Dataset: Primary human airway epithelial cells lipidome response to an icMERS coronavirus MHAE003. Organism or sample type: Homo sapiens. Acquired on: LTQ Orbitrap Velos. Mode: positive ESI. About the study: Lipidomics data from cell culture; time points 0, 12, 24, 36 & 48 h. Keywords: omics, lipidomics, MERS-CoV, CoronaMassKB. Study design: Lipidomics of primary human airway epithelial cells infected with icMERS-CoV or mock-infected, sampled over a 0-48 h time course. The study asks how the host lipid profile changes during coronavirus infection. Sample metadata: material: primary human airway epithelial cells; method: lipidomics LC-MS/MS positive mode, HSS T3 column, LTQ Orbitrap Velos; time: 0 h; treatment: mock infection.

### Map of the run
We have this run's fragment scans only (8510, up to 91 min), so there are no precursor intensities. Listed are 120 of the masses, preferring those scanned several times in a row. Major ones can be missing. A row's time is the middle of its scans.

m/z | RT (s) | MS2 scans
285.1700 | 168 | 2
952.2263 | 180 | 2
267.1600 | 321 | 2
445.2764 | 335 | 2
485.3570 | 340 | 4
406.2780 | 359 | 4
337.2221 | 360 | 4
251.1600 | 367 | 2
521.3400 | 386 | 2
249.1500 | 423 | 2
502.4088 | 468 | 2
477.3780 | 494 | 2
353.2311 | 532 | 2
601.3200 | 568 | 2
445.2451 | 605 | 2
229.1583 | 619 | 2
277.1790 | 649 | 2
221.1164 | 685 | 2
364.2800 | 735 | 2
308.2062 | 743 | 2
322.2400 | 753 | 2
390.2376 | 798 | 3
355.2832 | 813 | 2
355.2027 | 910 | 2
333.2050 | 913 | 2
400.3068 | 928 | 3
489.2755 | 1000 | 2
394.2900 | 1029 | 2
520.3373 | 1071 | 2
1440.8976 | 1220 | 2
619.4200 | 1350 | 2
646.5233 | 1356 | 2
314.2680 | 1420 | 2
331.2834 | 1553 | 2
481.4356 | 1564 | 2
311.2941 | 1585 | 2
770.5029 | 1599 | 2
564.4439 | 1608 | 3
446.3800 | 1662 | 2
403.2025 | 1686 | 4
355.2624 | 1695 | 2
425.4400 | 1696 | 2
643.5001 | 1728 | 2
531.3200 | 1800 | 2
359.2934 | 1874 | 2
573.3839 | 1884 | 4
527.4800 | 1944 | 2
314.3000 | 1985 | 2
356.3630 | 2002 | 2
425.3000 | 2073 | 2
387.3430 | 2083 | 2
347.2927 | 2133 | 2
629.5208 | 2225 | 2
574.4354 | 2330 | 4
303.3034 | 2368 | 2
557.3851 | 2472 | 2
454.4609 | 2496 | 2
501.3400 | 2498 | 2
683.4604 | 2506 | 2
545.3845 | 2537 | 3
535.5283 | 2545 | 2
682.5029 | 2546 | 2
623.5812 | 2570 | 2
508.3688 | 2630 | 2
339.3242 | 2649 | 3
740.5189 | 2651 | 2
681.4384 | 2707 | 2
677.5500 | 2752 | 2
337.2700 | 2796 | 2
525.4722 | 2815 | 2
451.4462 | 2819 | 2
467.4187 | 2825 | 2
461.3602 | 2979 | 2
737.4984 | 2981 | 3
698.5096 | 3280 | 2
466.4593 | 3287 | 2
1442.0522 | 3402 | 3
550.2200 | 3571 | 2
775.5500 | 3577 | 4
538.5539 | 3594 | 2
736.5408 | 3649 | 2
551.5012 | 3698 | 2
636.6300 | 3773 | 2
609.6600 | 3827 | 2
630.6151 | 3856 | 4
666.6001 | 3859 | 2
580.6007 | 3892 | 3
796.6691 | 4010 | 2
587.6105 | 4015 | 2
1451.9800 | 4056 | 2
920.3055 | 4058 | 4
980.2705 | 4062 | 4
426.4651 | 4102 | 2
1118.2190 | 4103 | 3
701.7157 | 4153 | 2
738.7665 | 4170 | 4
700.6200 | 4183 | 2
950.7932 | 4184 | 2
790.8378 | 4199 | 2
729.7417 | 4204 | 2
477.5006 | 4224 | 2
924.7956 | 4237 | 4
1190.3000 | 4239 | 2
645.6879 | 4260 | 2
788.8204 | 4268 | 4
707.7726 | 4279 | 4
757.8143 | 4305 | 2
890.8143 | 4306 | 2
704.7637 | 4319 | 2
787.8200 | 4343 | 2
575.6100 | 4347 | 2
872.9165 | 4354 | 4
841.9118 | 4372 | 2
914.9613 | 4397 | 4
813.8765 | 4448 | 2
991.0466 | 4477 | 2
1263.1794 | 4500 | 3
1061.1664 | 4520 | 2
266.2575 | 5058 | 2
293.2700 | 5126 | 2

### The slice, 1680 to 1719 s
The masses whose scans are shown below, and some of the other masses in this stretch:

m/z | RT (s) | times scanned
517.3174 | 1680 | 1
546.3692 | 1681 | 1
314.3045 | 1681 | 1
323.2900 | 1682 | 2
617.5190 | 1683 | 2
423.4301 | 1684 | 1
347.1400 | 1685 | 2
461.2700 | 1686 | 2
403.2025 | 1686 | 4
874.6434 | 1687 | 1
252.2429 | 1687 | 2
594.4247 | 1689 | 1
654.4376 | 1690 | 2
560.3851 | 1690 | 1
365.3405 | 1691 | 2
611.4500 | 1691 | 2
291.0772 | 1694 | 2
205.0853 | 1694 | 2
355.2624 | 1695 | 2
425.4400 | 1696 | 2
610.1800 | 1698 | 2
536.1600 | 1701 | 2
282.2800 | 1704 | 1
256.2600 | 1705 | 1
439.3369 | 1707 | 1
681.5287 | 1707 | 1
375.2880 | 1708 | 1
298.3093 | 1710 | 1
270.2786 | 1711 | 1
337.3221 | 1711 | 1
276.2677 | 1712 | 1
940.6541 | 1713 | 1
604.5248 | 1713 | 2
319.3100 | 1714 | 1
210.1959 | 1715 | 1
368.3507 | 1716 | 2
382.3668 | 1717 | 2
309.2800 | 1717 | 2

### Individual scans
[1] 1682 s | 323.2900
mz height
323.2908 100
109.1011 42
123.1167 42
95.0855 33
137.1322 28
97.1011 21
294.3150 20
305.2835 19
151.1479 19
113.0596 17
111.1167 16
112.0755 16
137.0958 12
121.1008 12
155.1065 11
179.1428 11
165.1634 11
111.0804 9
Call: Small ions: 123.1167 C9H15+, 121.1008 C9H13+, 111.1167 C8H15+, 109.1011 C8H13+, 97.1011 C7H13+, 95.0855 C7H11+.

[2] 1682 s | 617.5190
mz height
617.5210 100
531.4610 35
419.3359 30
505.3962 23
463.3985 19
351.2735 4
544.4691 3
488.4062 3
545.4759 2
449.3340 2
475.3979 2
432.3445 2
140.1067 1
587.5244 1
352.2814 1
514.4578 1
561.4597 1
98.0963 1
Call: Reads as inorganic or metal-containing ion. This scan alone may not settle the call. (p = 0.78)

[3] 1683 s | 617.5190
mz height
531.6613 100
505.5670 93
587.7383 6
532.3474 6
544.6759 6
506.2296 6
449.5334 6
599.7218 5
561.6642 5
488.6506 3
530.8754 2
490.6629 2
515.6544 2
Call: Reads as inorganic or metal-containing ion. This scan alone may not settle the call. (p = 0.78)

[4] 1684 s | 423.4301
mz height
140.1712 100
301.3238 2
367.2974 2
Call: Tentative composition C27H55N2O+. This scan alone may not settle the call. Some main peaks are unassigned, so the spectrum may be mixed.

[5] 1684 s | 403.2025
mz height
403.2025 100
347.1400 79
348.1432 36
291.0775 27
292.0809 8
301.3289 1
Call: Likely formula C23H31O4P ([M+H]+, ion C23H32O4P+). (p = 0.77).
Fragment ions:
  291.0775 C15H16O4P+
  347.1400 C19H24O4P+ (loss of C4H8)
  403.2025 precursor
Chance of each structure for C23H31O4P [M+H]+:
  21% Cc1cc2c(c(C(C)(C)C)c1)OP(=O)(O)Oc1c(cc(C)cc1C(C)(C)C)C2
  79% other

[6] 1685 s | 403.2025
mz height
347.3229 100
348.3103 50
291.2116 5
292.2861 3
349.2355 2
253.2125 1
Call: Tentative composition C23H32O4P+. This scan alone may not settle the call. Some main peaks are unassigned, so the spectrum may be mixed.

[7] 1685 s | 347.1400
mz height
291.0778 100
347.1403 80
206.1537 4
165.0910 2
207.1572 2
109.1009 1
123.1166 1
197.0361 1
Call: Tentative composition C19H24O4P+. May be an in-source fragment. (p = 0.73).
Fragment ions:
  291.0778 C15H16O4P+ (loss of C4H8)
  347.1403 precursor

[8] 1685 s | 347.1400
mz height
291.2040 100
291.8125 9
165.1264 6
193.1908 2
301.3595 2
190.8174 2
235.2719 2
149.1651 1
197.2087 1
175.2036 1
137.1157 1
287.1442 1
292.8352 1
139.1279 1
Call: Tentative composition C19H24O4P+. May be an in-source fragment. Some main peaks are unassigned, so the spectrum may be mixed.

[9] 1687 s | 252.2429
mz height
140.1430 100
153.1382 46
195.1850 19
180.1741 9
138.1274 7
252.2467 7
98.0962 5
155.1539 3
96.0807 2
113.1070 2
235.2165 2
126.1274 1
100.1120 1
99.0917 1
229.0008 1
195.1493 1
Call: Likely formula C15H29N3 ([M+H]+, ion C15H30N3+). (p = 0.98).
Fragment ions:
  98.0962 C6H12N+
  138.1274 C9H16N+
  140.1430 C9H18N+
  153.1382 C9H17N2+ (loss of C6H13N)
  180.1741 C12H22N+ (loss of C3H8N2)
  195.1850 C12H23N2+ (loss of C3H7N)

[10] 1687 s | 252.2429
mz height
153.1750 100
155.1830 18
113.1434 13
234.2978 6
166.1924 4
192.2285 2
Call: Ion formula C15H30N3+; adduct and structure open. This scan alone may not settle the call. Some main peaks are unassigned, so the spectrum may be mixed.

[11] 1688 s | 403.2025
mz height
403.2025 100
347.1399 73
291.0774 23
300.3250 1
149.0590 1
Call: Tentative composition C23H32O4P+. (p = 0.60).
Fragment ions:
  291.0774 C15H16O4P+
  347.1399 C19H24O4P+ (loss of C4H8)
  403.2025 precursor
Chance of each structure for C23H31O4P [M+H]+:
  20% Cc1cc2c(c(C(C)(C)C)c1)OP(=O)(O)Oc1c(cc(C)cc1C(C)(C)C)C2
  80% other

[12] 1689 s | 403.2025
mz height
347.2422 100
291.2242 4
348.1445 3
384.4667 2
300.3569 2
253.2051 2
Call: Tentative composition C23H32O4P+. This scan alone may not settle the call. Some main peaks are unassigned, so the spectrum may be mixed.

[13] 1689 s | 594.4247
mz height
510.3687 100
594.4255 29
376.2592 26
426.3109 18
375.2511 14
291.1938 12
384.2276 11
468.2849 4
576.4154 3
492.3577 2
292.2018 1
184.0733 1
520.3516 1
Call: Formula candidates: C34H61NO5P+ 0.44; C36H56N3O4+ 0.10.

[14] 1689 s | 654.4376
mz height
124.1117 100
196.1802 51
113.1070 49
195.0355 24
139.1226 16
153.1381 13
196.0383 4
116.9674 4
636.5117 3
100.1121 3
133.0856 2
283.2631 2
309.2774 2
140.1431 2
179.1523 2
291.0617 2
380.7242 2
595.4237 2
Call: Small ions: 153.1381 C9H17N2+, 139.1226 C8H15N2+, 124.1117 C8H14N+, 113.1070 C6H13N2+.

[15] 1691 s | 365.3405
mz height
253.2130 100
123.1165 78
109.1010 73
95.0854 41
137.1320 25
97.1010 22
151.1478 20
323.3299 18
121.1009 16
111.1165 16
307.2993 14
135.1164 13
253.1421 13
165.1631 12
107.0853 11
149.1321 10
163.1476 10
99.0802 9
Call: Likely formula C24H44O2 ([M+H]+, ion C24H45O2+). (p = 0.79).
Fragment ions:
  95.0854 C7H11+
  97.1010 C7H13+
  99.0802 C6H11O+
  107.0853 C8H11+
  109.1010 C8H13+
  111.1165 C8H15+
  121.1009 C9H13+
  123.1165 C9H15+
  135.1164 C10H15+
  137.1320 C10H17+
  149.1321 C11H17+
  151.1478 C11H19+
  163.1476 C12H19+
  165.1631 C12H21+
  307.2993 C21H39O+ (loss of C3H6O)
  323.3299 C22H43O+ (loss of C2H2O)

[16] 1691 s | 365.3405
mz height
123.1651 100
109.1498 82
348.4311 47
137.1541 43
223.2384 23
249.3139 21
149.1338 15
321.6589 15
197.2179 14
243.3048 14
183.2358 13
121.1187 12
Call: Ion formula C24H45O2+; adduct and structure open. This scan alone may not settle the call. Some main peaks are unassigned, so the spectrum may be mixed.

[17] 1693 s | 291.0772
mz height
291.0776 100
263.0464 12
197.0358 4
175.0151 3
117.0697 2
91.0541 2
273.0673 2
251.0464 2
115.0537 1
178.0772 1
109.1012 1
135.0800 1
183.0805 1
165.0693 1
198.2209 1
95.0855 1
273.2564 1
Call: Losses from the precursor: H2O to 273.0673, C2H4 to 263.0464. Small ions: 117.0697 C9H9+, 115.0537 C9H7+, 109.1012 C8H13+, 95.0855 C7H11+, 91.0541 C7H7+. Commonly read as 91.0541 (benzyl or tropylium), though other structures fit. Formula candidates: C15H16O4P+ 0.42; C14H12FN2O4+ 0.25; C16H16ClO3+ 0.24.

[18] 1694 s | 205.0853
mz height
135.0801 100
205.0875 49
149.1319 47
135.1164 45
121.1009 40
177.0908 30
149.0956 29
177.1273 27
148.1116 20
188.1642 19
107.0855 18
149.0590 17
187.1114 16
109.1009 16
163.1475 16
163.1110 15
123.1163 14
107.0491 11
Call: Ion formula C12H13O3+; adduct and structure open. (p = 0.94).
Fragment ions:
  107.0491 C7H7O+ (loss of C5H6O2)
  107.0855 C8H11+ (loss of C4H2O3)
  121.1009 C9H13+ (loss of C3O3)
  135.0801 C9H11O+ (loss of C3H2O2)
  149.0590 C9H9O2+ (loss of C3H4O)
  149.0956 C10H13O+ (loss of C2O2)
  177.0908 C11H13O2+ (loss of CO)
  205.0875 precursor

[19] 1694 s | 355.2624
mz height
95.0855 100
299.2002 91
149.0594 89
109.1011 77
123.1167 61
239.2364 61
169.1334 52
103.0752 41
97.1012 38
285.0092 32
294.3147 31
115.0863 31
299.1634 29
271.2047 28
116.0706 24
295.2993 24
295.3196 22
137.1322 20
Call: Losses from the precursor: C4H8 to 299.2002. Small ions: 137.1322 C10H17+, 123.1167 C9H15+, 116.0706 C5H10NO2+, 115.0863 C5H11N2O+, 109.1011 C8H13+, 97.1012 C7H13+, 95.0855 C7H11+.

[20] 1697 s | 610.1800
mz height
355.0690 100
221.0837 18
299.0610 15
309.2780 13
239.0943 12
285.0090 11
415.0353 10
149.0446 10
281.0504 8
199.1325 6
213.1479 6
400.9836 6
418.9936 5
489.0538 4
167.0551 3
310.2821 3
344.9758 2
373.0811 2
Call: Reads as siloxane background ion. (p = 0.95)

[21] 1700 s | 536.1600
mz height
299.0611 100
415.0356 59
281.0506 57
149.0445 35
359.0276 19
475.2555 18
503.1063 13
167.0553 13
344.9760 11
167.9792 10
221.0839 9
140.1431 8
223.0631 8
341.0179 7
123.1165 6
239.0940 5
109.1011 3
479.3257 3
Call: Small ions: 140.1431 C9H18N+, 123.1165 C9H15+.

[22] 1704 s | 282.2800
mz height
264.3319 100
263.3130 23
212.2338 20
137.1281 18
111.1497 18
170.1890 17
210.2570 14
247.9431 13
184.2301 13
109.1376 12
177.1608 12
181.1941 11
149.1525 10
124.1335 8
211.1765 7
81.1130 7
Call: Tentative composition C18H36NO+. This scan alone may not settle the call. Some main peaks are unassigned, so the spectrum may be mixed.

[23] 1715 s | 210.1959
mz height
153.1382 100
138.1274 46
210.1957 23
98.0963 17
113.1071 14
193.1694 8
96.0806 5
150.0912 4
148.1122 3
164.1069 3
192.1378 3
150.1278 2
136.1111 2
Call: Likely formula C12H23N3 ([M+H]+, ion C12H24N3+). (p = 0.85).
Fragment ions:
  96.0806 C6H10N+
  98.0963 C6H12N+
  113.1071 C6H13N2+ (loss of C6H11N)
  138.1274 C9H16N+ (loss of C3H8N2)
  153.1382 C9H17N2+ (loss of C3H7N)
  193.1694 C12H21N2+ (loss of NH3)
  210.1957 precursor

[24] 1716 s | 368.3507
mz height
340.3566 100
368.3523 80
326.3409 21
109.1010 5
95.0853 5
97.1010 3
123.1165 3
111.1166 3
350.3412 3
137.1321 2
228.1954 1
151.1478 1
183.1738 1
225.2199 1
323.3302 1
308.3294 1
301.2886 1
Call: Tentative composition C23H46NO2+. (p = 0.81).
Fragment ions:
  95.0853 C7H11+
  109.1010 C8H13+
  326.3409 C21H44NO+ (loss of C2H2O)
  340.3566 C22H46NO+ (loss of CO)
  368.3523 precursor

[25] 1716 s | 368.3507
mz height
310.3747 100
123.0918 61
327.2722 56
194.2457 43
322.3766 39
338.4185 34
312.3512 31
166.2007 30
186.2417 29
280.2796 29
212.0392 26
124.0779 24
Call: Tentative composition C23H46NO2+. This scan alone may not settle the call. Some main peaks are unassigned, so the spectrum may be mixed.

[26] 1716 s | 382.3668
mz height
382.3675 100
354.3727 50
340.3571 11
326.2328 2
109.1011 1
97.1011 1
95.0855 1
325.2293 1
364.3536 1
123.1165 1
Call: Ion formula C24H48NO2+; adduct and structure open. (p = 0.99).
Fragment ions:
  340.3571 C22H46NO+ (loss of C2H2O)
  354.3727 C23H48NO+ (loss of CO)
  382.3675 precursor

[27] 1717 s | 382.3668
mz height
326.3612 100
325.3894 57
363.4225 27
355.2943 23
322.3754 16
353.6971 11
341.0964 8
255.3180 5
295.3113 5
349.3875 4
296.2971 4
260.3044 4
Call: Ion formula C24H48NO2+; adduct and structure open. This scan alone may not settle the call. Some main peaks are unassigned, so the spectrum may be mixed.

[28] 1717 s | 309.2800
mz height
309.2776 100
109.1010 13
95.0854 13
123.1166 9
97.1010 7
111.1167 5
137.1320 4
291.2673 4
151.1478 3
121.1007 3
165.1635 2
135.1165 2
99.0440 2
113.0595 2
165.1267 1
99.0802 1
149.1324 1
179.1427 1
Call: Ion formula C20H37O2+; adduct and structure open. (p = 1.00).
Fragment ions:
  95.0854 C7H11+
  97.1010 C7H13+
  99.0440 C5H7O2+
  99.0802 C6H11O+
  109.1010 C8H13+
  111.1167 C8H15+
  113.0595 C6H9O2+
  121.1007 C9H13+
  123.1166 C9H15+
  135.1165 C10H15+
  137.1320 C10H17+
  149.1324 C11H17+
  151.1478 C11H19+
  165.1267 C11H17O+
  165.1635 C12H21+
  179.1427 C12H19O+
  291.2673 C20H35O+ (loss of H2O)
  309.2776 precursor

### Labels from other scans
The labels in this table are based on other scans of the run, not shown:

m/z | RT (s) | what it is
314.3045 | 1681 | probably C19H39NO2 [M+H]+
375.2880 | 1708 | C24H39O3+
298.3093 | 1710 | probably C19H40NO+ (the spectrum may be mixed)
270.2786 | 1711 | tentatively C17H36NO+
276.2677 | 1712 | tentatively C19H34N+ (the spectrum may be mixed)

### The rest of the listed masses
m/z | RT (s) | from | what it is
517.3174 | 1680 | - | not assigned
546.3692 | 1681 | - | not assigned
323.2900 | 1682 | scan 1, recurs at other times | not assigned (perhaps background, or a peak's tail)
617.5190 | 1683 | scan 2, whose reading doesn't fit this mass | not assigned
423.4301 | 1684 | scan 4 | tentatively C27H55N2O+ (the spectrum may be mixed)
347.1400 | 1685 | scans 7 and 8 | tentatively C19H24O4P+
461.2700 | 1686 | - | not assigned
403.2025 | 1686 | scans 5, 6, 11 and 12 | probably C23H31O4P [M+H]+
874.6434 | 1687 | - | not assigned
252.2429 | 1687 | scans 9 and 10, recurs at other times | probably C15H29N3 [M+H]+ (perhaps background, or a peak's tail)
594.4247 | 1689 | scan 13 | not assigned
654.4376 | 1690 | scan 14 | not assigned
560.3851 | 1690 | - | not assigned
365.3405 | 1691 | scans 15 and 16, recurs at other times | probably C24H44O2 [M+H]+ (perhaps background, or a peak's tail)
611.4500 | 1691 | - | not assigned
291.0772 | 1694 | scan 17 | not assigned
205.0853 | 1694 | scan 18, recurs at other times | C12H13O3+ (perhaps background, or a peak's tail)
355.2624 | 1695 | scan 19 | not assigned
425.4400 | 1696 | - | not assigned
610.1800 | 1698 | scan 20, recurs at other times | probably a siloxane background ion (perhaps background, or a peak's tail)
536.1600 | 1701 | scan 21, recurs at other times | not assigned (perhaps background, or a peak's tail)
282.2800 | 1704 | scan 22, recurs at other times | tentatively C18H36NO+ (the spectrum may be mixed) (perhaps background, or a peak's tail)
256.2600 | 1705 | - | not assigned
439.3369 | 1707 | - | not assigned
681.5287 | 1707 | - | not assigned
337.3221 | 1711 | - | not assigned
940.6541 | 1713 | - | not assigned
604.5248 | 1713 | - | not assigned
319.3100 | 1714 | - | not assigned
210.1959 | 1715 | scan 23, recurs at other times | probably C12H23N3 [M+H]+ (perhaps background, or a peak's tail)
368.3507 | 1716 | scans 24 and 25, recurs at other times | tentatively C23H46NO2+ (perhaps background, or a peak's tail)
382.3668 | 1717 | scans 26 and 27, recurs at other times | C24H48NO2+ (perhaps background, or a peak's tail)
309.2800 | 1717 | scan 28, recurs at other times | C20H37O2+ (perhaps background, or a peak's tail)